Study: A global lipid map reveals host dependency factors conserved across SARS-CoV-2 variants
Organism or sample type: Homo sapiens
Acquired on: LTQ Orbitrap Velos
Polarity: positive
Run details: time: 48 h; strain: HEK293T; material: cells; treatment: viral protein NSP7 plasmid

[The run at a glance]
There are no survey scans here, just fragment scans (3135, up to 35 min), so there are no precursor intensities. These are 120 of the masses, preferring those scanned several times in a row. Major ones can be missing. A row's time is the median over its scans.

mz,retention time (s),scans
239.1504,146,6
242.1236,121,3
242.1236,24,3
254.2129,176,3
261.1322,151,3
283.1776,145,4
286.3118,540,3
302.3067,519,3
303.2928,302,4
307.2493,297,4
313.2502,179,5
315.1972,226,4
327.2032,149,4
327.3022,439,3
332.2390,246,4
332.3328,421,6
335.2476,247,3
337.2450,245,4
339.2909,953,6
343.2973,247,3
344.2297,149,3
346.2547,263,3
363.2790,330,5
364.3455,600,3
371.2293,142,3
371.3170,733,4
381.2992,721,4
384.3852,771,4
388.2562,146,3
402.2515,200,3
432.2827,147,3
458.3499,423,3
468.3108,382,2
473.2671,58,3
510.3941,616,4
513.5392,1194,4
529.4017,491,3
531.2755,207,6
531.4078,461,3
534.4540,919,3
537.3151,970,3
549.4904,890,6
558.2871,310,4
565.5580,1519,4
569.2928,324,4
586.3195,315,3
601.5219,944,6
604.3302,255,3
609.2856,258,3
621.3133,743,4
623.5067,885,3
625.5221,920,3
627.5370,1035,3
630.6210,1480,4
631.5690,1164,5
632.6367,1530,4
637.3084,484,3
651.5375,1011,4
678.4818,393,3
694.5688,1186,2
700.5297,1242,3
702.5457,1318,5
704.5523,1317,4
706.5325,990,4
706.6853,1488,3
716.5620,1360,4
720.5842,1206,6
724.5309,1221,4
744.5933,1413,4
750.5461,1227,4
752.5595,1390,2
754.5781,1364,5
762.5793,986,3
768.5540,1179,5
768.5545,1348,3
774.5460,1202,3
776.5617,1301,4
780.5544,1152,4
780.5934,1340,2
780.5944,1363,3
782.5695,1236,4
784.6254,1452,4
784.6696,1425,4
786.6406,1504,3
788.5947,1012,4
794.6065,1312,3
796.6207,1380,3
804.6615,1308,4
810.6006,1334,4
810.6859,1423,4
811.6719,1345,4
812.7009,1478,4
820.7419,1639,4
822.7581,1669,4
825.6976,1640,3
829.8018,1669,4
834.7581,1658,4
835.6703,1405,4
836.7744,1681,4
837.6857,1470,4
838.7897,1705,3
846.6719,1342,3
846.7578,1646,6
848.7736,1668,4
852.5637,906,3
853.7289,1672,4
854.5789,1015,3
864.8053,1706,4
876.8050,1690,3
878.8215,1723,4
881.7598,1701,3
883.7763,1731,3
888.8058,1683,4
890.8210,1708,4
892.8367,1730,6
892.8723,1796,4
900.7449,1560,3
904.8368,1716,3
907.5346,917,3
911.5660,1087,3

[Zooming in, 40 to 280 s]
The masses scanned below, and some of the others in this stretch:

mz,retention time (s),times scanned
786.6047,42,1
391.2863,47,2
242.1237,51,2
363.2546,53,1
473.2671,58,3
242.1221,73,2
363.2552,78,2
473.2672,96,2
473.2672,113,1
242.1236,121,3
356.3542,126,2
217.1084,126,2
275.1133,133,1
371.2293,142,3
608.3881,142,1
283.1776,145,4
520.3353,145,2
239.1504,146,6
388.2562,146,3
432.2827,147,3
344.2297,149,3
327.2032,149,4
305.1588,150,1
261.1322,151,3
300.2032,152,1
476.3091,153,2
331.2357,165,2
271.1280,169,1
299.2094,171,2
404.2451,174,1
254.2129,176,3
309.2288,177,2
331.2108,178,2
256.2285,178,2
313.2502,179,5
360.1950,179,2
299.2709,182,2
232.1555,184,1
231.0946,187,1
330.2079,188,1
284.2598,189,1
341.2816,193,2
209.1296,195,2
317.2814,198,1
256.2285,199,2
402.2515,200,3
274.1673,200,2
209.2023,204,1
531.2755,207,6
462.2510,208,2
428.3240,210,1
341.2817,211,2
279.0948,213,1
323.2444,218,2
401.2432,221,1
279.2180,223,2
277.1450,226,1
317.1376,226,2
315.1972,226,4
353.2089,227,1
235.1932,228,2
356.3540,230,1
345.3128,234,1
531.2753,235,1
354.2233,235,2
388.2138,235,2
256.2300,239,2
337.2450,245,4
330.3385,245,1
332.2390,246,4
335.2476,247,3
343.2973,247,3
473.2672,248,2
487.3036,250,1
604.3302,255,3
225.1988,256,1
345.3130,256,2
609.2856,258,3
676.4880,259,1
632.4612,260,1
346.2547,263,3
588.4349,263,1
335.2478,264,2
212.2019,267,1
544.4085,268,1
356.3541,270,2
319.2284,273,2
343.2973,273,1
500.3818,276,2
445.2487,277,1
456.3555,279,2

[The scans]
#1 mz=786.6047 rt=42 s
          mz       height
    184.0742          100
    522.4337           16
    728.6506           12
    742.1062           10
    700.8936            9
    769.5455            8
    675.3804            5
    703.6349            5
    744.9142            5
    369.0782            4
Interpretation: Fragments are those of a phosphatidylcholine. Mass fits PC 36:2, C44H84NO8P, as [M+H]+. Only the total of carbons and double bonds is known.
Peak assignments:
  184.0742 C5H15NO4P+

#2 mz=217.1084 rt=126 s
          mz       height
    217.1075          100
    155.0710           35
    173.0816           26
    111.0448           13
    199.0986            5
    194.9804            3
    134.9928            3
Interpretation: Neutral losses: H2O to 199.0986. Ranked ion formulas (unconfirmed): C10H17O5+ 0.88. The first would be C10H16O5 as [M+H]+. Assuming C10H17O5+: assigned ions: 173.0816 C8H13O4+, 155.0710 C8H11O3+, 111.0448 C6H7O2+. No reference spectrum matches.

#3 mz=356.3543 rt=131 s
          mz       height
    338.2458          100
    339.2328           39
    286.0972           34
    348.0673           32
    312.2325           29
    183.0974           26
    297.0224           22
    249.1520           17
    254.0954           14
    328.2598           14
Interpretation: Tentative composition C22H46NO2+. Some main peaks are unassigned, so the spectrum may be mixed.

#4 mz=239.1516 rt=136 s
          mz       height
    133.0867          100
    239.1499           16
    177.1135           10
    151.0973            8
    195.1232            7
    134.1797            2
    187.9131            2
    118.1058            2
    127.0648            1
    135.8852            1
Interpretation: Fragments with one fitting formula: 151.0973 C6H15O4+, 133.0867 C6H13O3+. Often a marker: 133.0867 (polyethylene glycol unit); isomers are possible. Formula: undetermined. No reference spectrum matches.

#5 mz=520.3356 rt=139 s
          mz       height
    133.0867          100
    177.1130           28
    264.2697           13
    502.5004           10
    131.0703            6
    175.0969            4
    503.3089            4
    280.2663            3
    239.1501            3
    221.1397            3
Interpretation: Likely undecaethylene glycol, OCCOCCOCCOCCOCCOCCOCCOCCOCCOCCOCCO (C22H46O12, [M+NH4]+). Estimated probability 0.85. Likely class: Organooxygen compounds.
Peak assignments:
  264.2697 C18H34N+
  177.1130 C8H17O4+
  175.0969 C8H15O4+
  133.0867 C6H13O3+
  131.0703 C6H11O3+
Structure candidates for C22H46O12 [M+NH4]+, most likely first:
  undecaethylene glycol, OCCOCCOCCOCCOCCOCCOCCOCCOCCOCCOCCO, p=0.85
  other, p=0.15

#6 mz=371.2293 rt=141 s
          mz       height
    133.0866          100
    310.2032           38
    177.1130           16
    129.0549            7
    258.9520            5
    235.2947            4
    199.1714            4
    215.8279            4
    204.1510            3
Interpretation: Tentatively Octaethylene glycol, OCCOCCOCCOCCOCCOCCOCCOCCO (C16H34O9, [M+H]+). Estimated probability 0.66.
Peak assignments:
  177.1130 C8H17O4+
  133.0866 C6H13O3+
  129.0549 C6H9O3+
Structure candidates for C16H34O9 [M+H]+, most likely first:
  Octaethylene glycol, OCCOCCOCCOCCOCCOCCOCCOCCO, p=0.66
  CCOCCOCCOCCOOCCOCCOCCOCCO, p=0.03
  other, p=0.31

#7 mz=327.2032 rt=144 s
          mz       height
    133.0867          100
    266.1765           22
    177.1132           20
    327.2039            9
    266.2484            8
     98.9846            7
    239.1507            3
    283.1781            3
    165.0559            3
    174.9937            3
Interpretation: Tentatively heptaethylene glycol, OCCOCCOCCOCCOCCOCCOCCO (C14H30O8, [M+H]+). A better scan would help confirm this. Estimated probability 0.54.
Peak assignments:
  327.2039 precursor
  177.1132 C8H17O4+
  133.0867 C6H13O3+
Structure candidates for C14H30O8 [M+H]+, most likely first:
  heptaethylene glycol, OCCOCCOCCOCCOCCOCCOCCO, p=0.54
  other, p=0.46

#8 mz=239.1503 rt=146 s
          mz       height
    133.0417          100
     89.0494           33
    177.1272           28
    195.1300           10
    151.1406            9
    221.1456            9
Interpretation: Ion formula C10H23O6+; adduct and structure open. A better scan would help confirm this. Some main peaks are unassigned, so the spectrum may be mixed.

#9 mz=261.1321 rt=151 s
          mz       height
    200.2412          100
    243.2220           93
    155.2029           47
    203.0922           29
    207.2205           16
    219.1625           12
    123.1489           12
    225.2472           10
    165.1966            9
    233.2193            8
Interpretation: Tentative composition C10H22NaO6+. A better scan would help confirm this. Some main peaks are unassigned, so the spectrum may be mixed.

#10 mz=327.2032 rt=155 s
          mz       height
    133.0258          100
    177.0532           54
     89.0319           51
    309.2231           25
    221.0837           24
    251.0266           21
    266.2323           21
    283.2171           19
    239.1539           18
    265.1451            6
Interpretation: Tentative composition C14H31O8+. A better scan would help confirm this. Some main peaks are unassigned, so the spectrum may be mixed.

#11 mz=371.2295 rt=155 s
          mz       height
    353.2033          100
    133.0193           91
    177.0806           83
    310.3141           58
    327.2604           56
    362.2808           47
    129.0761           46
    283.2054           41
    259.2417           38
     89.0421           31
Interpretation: Ion formula C16H35O9+; adduct and structure open. A better scan would help confirm this. Some main peaks are unassigned, so the spectrum may be mixed.

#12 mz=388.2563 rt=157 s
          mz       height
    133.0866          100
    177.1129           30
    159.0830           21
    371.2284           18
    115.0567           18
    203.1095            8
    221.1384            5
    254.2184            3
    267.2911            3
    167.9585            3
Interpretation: This mass peaks at the same time as that of scan 6, and together they fit one molecule, C16H34O9, as [M+H]+ there and [M+NH4]+ here. Likely Octaethylene glycol, OCCOCCOCCOCCOCCOCCOCCOCCO (C16H34O9, [M+NH4]+). A better scan would help confirm this. Estimated probability 0.72.
Peak assignments:
  371.2284 C16H35O9+
  177.1129 C8H17O4+
  133.0866 C6H13O3+
Structure candidates for C16H34O9 [M+NH4]+, most likely first:
  Octaethylene glycol, OCCOCCOCCOCCOCCOCCOCCOCCO, p=0.72
  other, p=0.28

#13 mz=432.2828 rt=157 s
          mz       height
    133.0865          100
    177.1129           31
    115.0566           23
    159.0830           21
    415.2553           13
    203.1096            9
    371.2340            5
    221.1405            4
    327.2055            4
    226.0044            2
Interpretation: Likely Nonaethylene glycol, OCCOCCOCCOCCOCCOCCOCCOCCOCCO (C18H38O10, [M+NH4]+). Estimated probability 0.78. Likely class: Organooxygen compounds.
Peak assignments:
  415.2553 C18H39O10+
  177.1129 C8H17O4+
  133.0865 C6H13O3+
Structure candidates for C18H38O10 [M+NH4]+, most likely first:
  Nonaethylene glycol, OCCOCCOCCOCCOCCOCCOCCOCCOCCO, p=0.78
  other, p=0.22

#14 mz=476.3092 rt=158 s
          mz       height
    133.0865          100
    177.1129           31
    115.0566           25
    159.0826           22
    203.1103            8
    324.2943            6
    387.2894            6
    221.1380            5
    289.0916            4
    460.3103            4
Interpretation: Likely decaethylene glycol, OCCOCCOCCOCCOCCOCCOCCOCCOCCOCCO (C20H42O11, [M+NH4]+). A better scan would help confirm this. Estimated probability 0.72.
Peak assignments:
  177.1129 C8H17O4+
  133.0865 C6H13O3+
Structure candidates for C20H42O11 [M+NH4]+, most likely first:
  decaethylene glycol, OCCOCCOCCOCCOCCOCCOCCOCCOCCOCCO, p=0.72
  other, p=0.28

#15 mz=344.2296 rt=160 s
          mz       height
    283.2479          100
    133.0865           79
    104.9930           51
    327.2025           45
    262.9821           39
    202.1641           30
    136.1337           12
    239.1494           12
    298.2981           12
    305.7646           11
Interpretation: This mass peaks at the same time as that of scan 7, and the two masses fit one molecule, C14H30O8, as [M+H]+ there and [M+NH4]+ here. That would make the ion C14H34NO8+.

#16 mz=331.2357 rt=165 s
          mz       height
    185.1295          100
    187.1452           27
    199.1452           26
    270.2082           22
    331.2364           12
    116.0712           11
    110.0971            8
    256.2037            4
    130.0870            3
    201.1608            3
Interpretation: Ranked ion formulas (unconfirmed): C15H31N4O4+ 0.78. The first would be C15H30N4O4 as [M+H]+. Assuming C15H31N4O4+: assigned product ions: 256.2037 C13H26N3O2+, 199.1452 C10H19N2O2+, 187.1452 C9H19N2O2+, 185.1295 C9H17N2O2+, 116.0712 C5H10NO2+, 110.0971 C7H12N+. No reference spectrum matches.

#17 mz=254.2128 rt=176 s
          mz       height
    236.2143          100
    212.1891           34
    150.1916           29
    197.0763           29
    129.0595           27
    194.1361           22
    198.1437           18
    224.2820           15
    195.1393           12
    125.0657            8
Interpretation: Tentative composition C15H28NO2+. Possibly formed in the source. Some main peaks are unassigned, so the spectrum may be mixed.

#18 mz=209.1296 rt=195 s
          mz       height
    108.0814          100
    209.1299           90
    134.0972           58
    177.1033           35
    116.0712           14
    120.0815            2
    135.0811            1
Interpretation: Tentative composition C11H17N2O2+. Estimated probability 0.71.
Peak assignments:
  209.1299 precursor
  177.1033 C10H13N2O+
  134.0972 C9H12N+
  116.0712 C5H10NO2+
  108.0814 C7H10N+

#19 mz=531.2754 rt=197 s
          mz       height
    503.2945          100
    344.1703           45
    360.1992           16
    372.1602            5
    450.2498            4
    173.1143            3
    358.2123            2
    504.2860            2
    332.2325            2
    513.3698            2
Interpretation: Ion formula C30H31N10+; adduct and structure open. A better scan would help confirm this. Some main peaks are unassigned, so the spectrum may be mixed.

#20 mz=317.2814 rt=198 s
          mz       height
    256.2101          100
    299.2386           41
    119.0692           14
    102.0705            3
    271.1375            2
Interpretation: Ion formula C17H37N2O3+; adduct and structure open. A better scan would help confirm this. Some main peaks are unassigned, so the spectrum may be mixed.

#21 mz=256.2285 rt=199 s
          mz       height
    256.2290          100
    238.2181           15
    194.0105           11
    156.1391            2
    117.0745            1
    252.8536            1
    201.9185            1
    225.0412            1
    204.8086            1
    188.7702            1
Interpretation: Ion formula C15H30NO2+; adduct and structure open. A better scan would help confirm this. Estimated probability 0.95.
Peak assignments:
  256.2290 precursor
  238.2181 C15H28NO+
  156.1391 C9H18NO+

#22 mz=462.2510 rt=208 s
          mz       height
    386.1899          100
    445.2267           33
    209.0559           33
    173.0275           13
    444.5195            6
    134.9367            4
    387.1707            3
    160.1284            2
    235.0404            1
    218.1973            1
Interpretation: Formula: undetermined. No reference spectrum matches.

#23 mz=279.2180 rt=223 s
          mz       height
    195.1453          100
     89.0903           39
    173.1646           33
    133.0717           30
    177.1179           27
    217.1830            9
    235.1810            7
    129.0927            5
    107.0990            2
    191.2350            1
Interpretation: Ion formula C14H31O5+; adduct and structure open. A better scan would help confirm this. Some main peaks are unassigned, so the spectrum may be mixed.

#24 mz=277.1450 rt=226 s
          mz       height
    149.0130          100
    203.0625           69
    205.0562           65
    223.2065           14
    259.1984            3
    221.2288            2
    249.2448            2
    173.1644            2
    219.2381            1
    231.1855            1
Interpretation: Ion formula C16H21O4+; adduct and structure open. A better scan would help confirm this. Some main peaks are unassigned, so the spectrum may be mixed.

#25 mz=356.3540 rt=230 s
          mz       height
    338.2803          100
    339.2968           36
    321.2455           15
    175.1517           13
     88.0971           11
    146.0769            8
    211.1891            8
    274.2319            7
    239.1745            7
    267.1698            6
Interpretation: Tentative composition C22H46NO2+. Some main peaks are unassigned, so the spectrum may be mixed.

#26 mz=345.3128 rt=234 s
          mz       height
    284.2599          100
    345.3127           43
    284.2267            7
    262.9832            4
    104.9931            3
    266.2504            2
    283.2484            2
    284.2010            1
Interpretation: Tentative composition C19H41N2O3+. Estimated probability 0.54.
Peak assignments:
  345.3127 precursor
  284.2599 C17H34NO2+
Structure candidates for C19H40N2O3 [M+H]+, most likely first:
  C[N+](C)([O-])CCCNC(=O)CCCCCCCCCCCCCO (in silico), p=0.13
  other, p=0.87

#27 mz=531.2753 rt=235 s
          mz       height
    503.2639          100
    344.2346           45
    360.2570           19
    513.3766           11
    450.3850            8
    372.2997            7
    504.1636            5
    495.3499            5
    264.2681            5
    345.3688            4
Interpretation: Ion formula C30H31N10+; adduct and structure open. A better scan would help confirm this.

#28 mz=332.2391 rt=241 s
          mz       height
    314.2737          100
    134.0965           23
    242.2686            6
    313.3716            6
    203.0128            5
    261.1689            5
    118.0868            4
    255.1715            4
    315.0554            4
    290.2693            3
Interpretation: Tentative composition C24H30N+. A better scan would help confirm this. Some main peaks are unassigned, so the spectrum may be mixed.

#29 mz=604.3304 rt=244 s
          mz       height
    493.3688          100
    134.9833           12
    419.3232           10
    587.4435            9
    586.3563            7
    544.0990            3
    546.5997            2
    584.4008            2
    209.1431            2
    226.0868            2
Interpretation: Ion formula C36H46NO7+; adduct and structure open. A better scan would help confirm this. Some main peaks are unassigned, so the spectrum may be mixed.

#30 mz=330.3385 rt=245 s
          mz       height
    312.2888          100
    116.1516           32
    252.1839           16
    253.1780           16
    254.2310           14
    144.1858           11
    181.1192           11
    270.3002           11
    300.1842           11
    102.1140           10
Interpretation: Tentative composition C20H44NO2+. Some main peaks are unassigned, so the spectrum may be mixed.

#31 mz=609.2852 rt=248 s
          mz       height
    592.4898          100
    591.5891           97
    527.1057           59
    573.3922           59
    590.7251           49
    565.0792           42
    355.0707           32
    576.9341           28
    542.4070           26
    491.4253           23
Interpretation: Tentative composition C36H42NaO7+. Another ion of the same compound would help confirm this. Some main peaks are unassigned, so the spectrum may be mixed.

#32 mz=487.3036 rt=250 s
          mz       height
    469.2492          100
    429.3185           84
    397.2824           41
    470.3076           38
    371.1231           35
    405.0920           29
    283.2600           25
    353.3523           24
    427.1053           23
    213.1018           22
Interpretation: Tentative composition C24H43N2O8+. Another ion of the same compound would help confirm this. Some main peaks are unassigned, so the spectrum may be mixed.

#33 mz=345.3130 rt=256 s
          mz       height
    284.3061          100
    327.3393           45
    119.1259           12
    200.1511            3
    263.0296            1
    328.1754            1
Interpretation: Tentative composition C19H41N2O3+. A better scan would help confirm this.

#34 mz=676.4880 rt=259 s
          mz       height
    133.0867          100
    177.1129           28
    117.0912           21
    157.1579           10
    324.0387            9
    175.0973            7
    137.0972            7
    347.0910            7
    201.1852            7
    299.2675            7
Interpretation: Tentatively CCCCCCCCOCCOCCOCCOCCOCCOCCOCCOCCOCCOCCOCCOCCO (C32H66O13, [M+NH4]+). Estimated probability 0.60. Likely class: Organooxygen compounds.
Peak assignments:
  201.1852 C12H25O2+
  177.1129 C8H17O4+
  175.0973 C8H15O4+
  137.0972 C9H13O+
  133.0867 C6H13O3+
  117.0912 C6H13O2+
Structure candidates for C32H66O13 [M+NH4]+, most likely first:
  CCCCCCCCOCCOCCOCCOCCOCCOCCOCCOCCOCCOCCOCCOCCO, p=0.60
  other, p=0.40

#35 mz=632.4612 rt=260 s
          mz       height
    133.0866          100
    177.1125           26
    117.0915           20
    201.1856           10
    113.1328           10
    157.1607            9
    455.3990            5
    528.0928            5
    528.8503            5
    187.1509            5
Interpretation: Tentatively CCCCCCCCOCCOCCOCCOCCOCCOCCOCCOCCOCCOCCOCCO (C30H62O12, [M+NH4]+). Estimated probability 0.65. Likely class: Organooxygen compounds.
Peak assignments:
  201.1856 C12H25O2+
  177.1125 C8H17O4+
  133.0866 C6H13O3+
  117.0915 C6H13O2+
  113.1328 C8H17+
Structure candidates for C30H62O12 [M+NH4]+, most likely first:
  CCCCCCCCOCCOCCOCCOCCOCCOCCOCCOCCOCCOCCOCCO, p=0.65
  other, p=0.35

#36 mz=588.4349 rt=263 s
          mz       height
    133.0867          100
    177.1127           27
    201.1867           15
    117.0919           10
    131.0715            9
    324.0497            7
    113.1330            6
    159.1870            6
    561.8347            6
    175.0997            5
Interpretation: Tentatively CCCCCCCCOCCOCCOCCOCCOCCOCCOCCOCCOCCOCCO (C28H58O11, [M+NH4]+). Estimated probability 0.57.
Peak assignments:
  201.1867 C12H25O2+
  177.1127 C8H17O4+
  133.0867 C6H13O3+
  131.0715 C6H11O3+
  117.0919 C6H13O2+
  113.1330 C8H17+
Structure candidates for C28H58O11 [M+NH4]+, most likely first:
  CCCCCCCCOCCOCCOCCOCCOCCOCCOCCOCCOCCOCCO, p=0.57
  CCCCC(CC)COCCOCCOCCOCCOCCOCCOCCOCCOCCOCCO, p=0.05
  other, p=0.38

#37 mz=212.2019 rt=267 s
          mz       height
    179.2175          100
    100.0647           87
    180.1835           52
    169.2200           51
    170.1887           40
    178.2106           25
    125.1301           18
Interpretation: Tentative composition C13H26NO+. Some main peaks are unassigned, so the spectrum may be mixed.

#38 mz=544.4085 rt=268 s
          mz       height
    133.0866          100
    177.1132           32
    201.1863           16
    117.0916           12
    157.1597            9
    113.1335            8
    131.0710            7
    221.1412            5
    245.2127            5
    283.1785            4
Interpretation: Tentatively CCCCCCCCOCCOCCOCCOCCOCCOCCOCCOCCOCCO (C26H54O10, [M+NH4]+). Estimated probability 0.54. Likely class: Organooxygen compounds.
Peak assignments:
  245.2127 C14H29O3+
  201.1863 C12H25O2+
  177.1132 C8H17O4+
  157.1597 C10H21O+
  133.0866 C6H13O3+
  131.0710 C6H11O3+
  117.0916 C6H13O2+
  113.1335 C8H17+
Structure candidates for C26H54O10 [M+NH4]+, most likely first:
  CCCCCCCCOCCOCCOCCOCCOCCOCCOCCOCCOCCO, p=0.54
  CCCCC(CC)COCCOCCOCCOCCOCCOCCOCCOCCOCCO, p=0.06
  other, p=0.40

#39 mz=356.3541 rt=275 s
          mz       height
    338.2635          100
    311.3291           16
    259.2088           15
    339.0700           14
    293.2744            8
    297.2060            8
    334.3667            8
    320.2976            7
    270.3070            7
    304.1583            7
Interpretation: Tentative composition C22H46NO2+. Some main peaks are unassigned, so the spectrum may be mixed.

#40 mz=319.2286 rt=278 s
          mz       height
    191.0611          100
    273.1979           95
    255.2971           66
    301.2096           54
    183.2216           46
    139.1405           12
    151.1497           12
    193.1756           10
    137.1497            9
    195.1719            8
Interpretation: Ion formula C20H31O3+; adduct and structure open. A better scan would help confirm this. Some main peaks are unassigned, so the spectrum may be mixed.

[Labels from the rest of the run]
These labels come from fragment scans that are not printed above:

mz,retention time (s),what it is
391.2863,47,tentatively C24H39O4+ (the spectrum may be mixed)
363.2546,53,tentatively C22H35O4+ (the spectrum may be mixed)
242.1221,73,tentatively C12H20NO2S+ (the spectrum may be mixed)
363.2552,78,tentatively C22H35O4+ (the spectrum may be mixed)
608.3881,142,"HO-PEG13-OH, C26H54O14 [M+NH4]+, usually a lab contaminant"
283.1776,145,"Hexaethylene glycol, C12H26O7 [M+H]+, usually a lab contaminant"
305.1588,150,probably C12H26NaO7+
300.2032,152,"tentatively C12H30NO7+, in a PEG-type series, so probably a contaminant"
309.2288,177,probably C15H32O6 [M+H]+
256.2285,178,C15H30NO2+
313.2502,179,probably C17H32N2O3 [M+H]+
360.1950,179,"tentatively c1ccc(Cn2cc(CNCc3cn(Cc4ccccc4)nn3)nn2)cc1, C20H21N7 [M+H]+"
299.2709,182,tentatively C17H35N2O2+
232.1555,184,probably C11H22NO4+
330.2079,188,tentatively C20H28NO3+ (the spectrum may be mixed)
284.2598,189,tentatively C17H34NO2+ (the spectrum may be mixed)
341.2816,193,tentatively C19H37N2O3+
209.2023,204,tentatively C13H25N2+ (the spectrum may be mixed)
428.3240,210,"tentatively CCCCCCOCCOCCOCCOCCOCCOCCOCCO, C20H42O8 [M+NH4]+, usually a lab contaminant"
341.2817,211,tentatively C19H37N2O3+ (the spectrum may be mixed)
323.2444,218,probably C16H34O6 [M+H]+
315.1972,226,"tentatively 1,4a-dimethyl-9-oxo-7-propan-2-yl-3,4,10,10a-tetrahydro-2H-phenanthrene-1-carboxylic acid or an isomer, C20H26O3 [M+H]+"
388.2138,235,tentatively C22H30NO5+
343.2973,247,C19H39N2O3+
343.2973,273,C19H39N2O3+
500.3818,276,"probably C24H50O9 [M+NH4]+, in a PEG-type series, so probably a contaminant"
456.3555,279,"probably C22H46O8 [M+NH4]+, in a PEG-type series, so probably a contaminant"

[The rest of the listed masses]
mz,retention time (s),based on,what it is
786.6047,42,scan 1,"PC 36:2, C44H84NO8P [M+H]+"
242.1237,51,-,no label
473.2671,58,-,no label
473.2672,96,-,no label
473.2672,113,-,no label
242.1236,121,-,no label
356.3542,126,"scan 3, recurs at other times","tentatively C22H46NO2+ (the spectrum may be mixed) (perhaps background, or a peak's tail)"
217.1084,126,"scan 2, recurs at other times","no label (perhaps background, or a peak's tail)"
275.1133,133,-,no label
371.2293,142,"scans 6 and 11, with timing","probably [M+H]+ of the molecule that gives 388.2562 (likely Octaethylene glycol), usually a lab contaminant"
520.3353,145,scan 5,"likely undecaethylene glycol, C22H46O12 [M+NH4]+, usually a lab contaminant"
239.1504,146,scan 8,probably C10H23O6+ (the spectrum may be mixed)
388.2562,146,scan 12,"likely Octaethylene glycol, C16H34O9 [M+NH4]+, usually a lab contaminant"
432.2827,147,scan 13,"likely Nonaethylene glycol, C18H38O10 [M+NH4]+, usually a lab contaminant"
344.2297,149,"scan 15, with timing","probably [M+NH4]+ of the molecule that gives 327.2032 (tentatively heptaethylene glycol), usually a lab contaminant"
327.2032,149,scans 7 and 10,"tentatively heptaethylene glycol, C14H30O8 [M+H]+, usually a lab contaminant"
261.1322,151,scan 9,tentatively C10H22NaO6+ (the spectrum may be mixed)
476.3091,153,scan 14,"likely decaethylene glycol, C20H42O11 [M+NH4]+, usually a lab contaminant"
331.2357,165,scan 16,no label
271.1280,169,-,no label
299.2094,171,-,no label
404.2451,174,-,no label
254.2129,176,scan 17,tentatively C15H28NO2+ (the spectrum may be mixed)
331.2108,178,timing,probably [M+Na]+ of the molecule that gives 309.2288 (C15H32O6)
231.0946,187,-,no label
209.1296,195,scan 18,tentatively C11H17N2O2+
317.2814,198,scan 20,probably C17H37N2O3+ (the spectrum may be mixed)
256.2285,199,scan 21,probably C15H30NO2+
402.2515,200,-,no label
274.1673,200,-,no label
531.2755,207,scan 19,probably C30H31N10+ (the spectrum may be mixed)
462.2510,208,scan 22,no label
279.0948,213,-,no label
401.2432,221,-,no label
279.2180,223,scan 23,probably C14H31O5+ (the spectrum may be mixed)
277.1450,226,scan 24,probably C16H21O4+ (the spectrum may be mixed)
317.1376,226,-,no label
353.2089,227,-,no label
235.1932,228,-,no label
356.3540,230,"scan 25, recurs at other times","tentatively C22H46NO2+ (the spectrum may be mixed) (perhaps background, or a peak's tail)"
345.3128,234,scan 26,tentatively C19H41N2O3+
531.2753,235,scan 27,probably C30H31N10+
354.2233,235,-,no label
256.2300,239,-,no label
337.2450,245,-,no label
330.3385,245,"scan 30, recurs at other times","tentatively C20H44NO2+ (the spectrum may be mixed) (perhaps background, or a peak's tail)"
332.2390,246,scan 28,tentatively C24H30N+ (the spectrum may be mixed)
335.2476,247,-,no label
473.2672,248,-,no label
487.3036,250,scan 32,tentatively C24H43N2O8+ (the spectrum may be mixed)
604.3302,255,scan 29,probably C36H46NO7+ (the spectrum may be mixed)
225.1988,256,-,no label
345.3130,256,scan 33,tentatively C19H41N2O3+
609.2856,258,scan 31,tentatively C36H42NaO7+ (the spectrum may be mixed)
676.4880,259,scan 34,"tentatively CCCCCCCCOCCOCCOCCOCCOCCOCCOCCOCCOCCOCCOCCOCCO, C32H66O13 [M+NH4]+, usually a lab contaminant"
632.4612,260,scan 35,"tentatively CCCCCCCCOCCOCCOCCOCCOCCOCCOCCOCCOCCOCCOCCO, C30H62O12 [M+NH4]+, usually a lab contaminant"
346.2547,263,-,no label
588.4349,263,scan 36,"tentatively CCCCCCCCOCCOCCOCCOCCOCCOCCOCCOCCOCCOCCO, C28H58O11 [M+NH4]+, usually a lab contaminant"
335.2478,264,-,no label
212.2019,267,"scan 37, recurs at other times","tentatively C13H26NO+ (the spectrum may be mixed) (perhaps background, or a peak's tail)"
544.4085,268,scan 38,"tentatively CCCCCCCCOCCOCCOCCOCCOCCOCCOCCOCCOCCO, C26H54O10 [M+NH4]+, usually a lab contaminant"
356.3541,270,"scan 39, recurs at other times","tentatively C22H46NO2+ (the spectrum may be mixed) (perhaps background, or a peak's tail)"
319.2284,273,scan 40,probably C20H31O3+ (the spectrum may be mixed)
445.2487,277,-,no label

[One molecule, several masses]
- At 146 s, 2 masses probably come from one molecule, likely Octaethylene glycol (C16H34O9), usually a lab contaminant: 388.2562 [M+NH4]+ and 371.2293 [M+H]+.
- At 149 s, 2 masses probably come from one molecule, tentatively heptaethylene glycol (C14H30O8), usually a lab contaminant: 327.2032 [M+H]+ and 344.2297 [M+NH4]+.
- At 177 s, 2 masses probably come from one molecule, C15H32O6: 309.2288 [M+H]+ and 331.2108 [M+Na]+.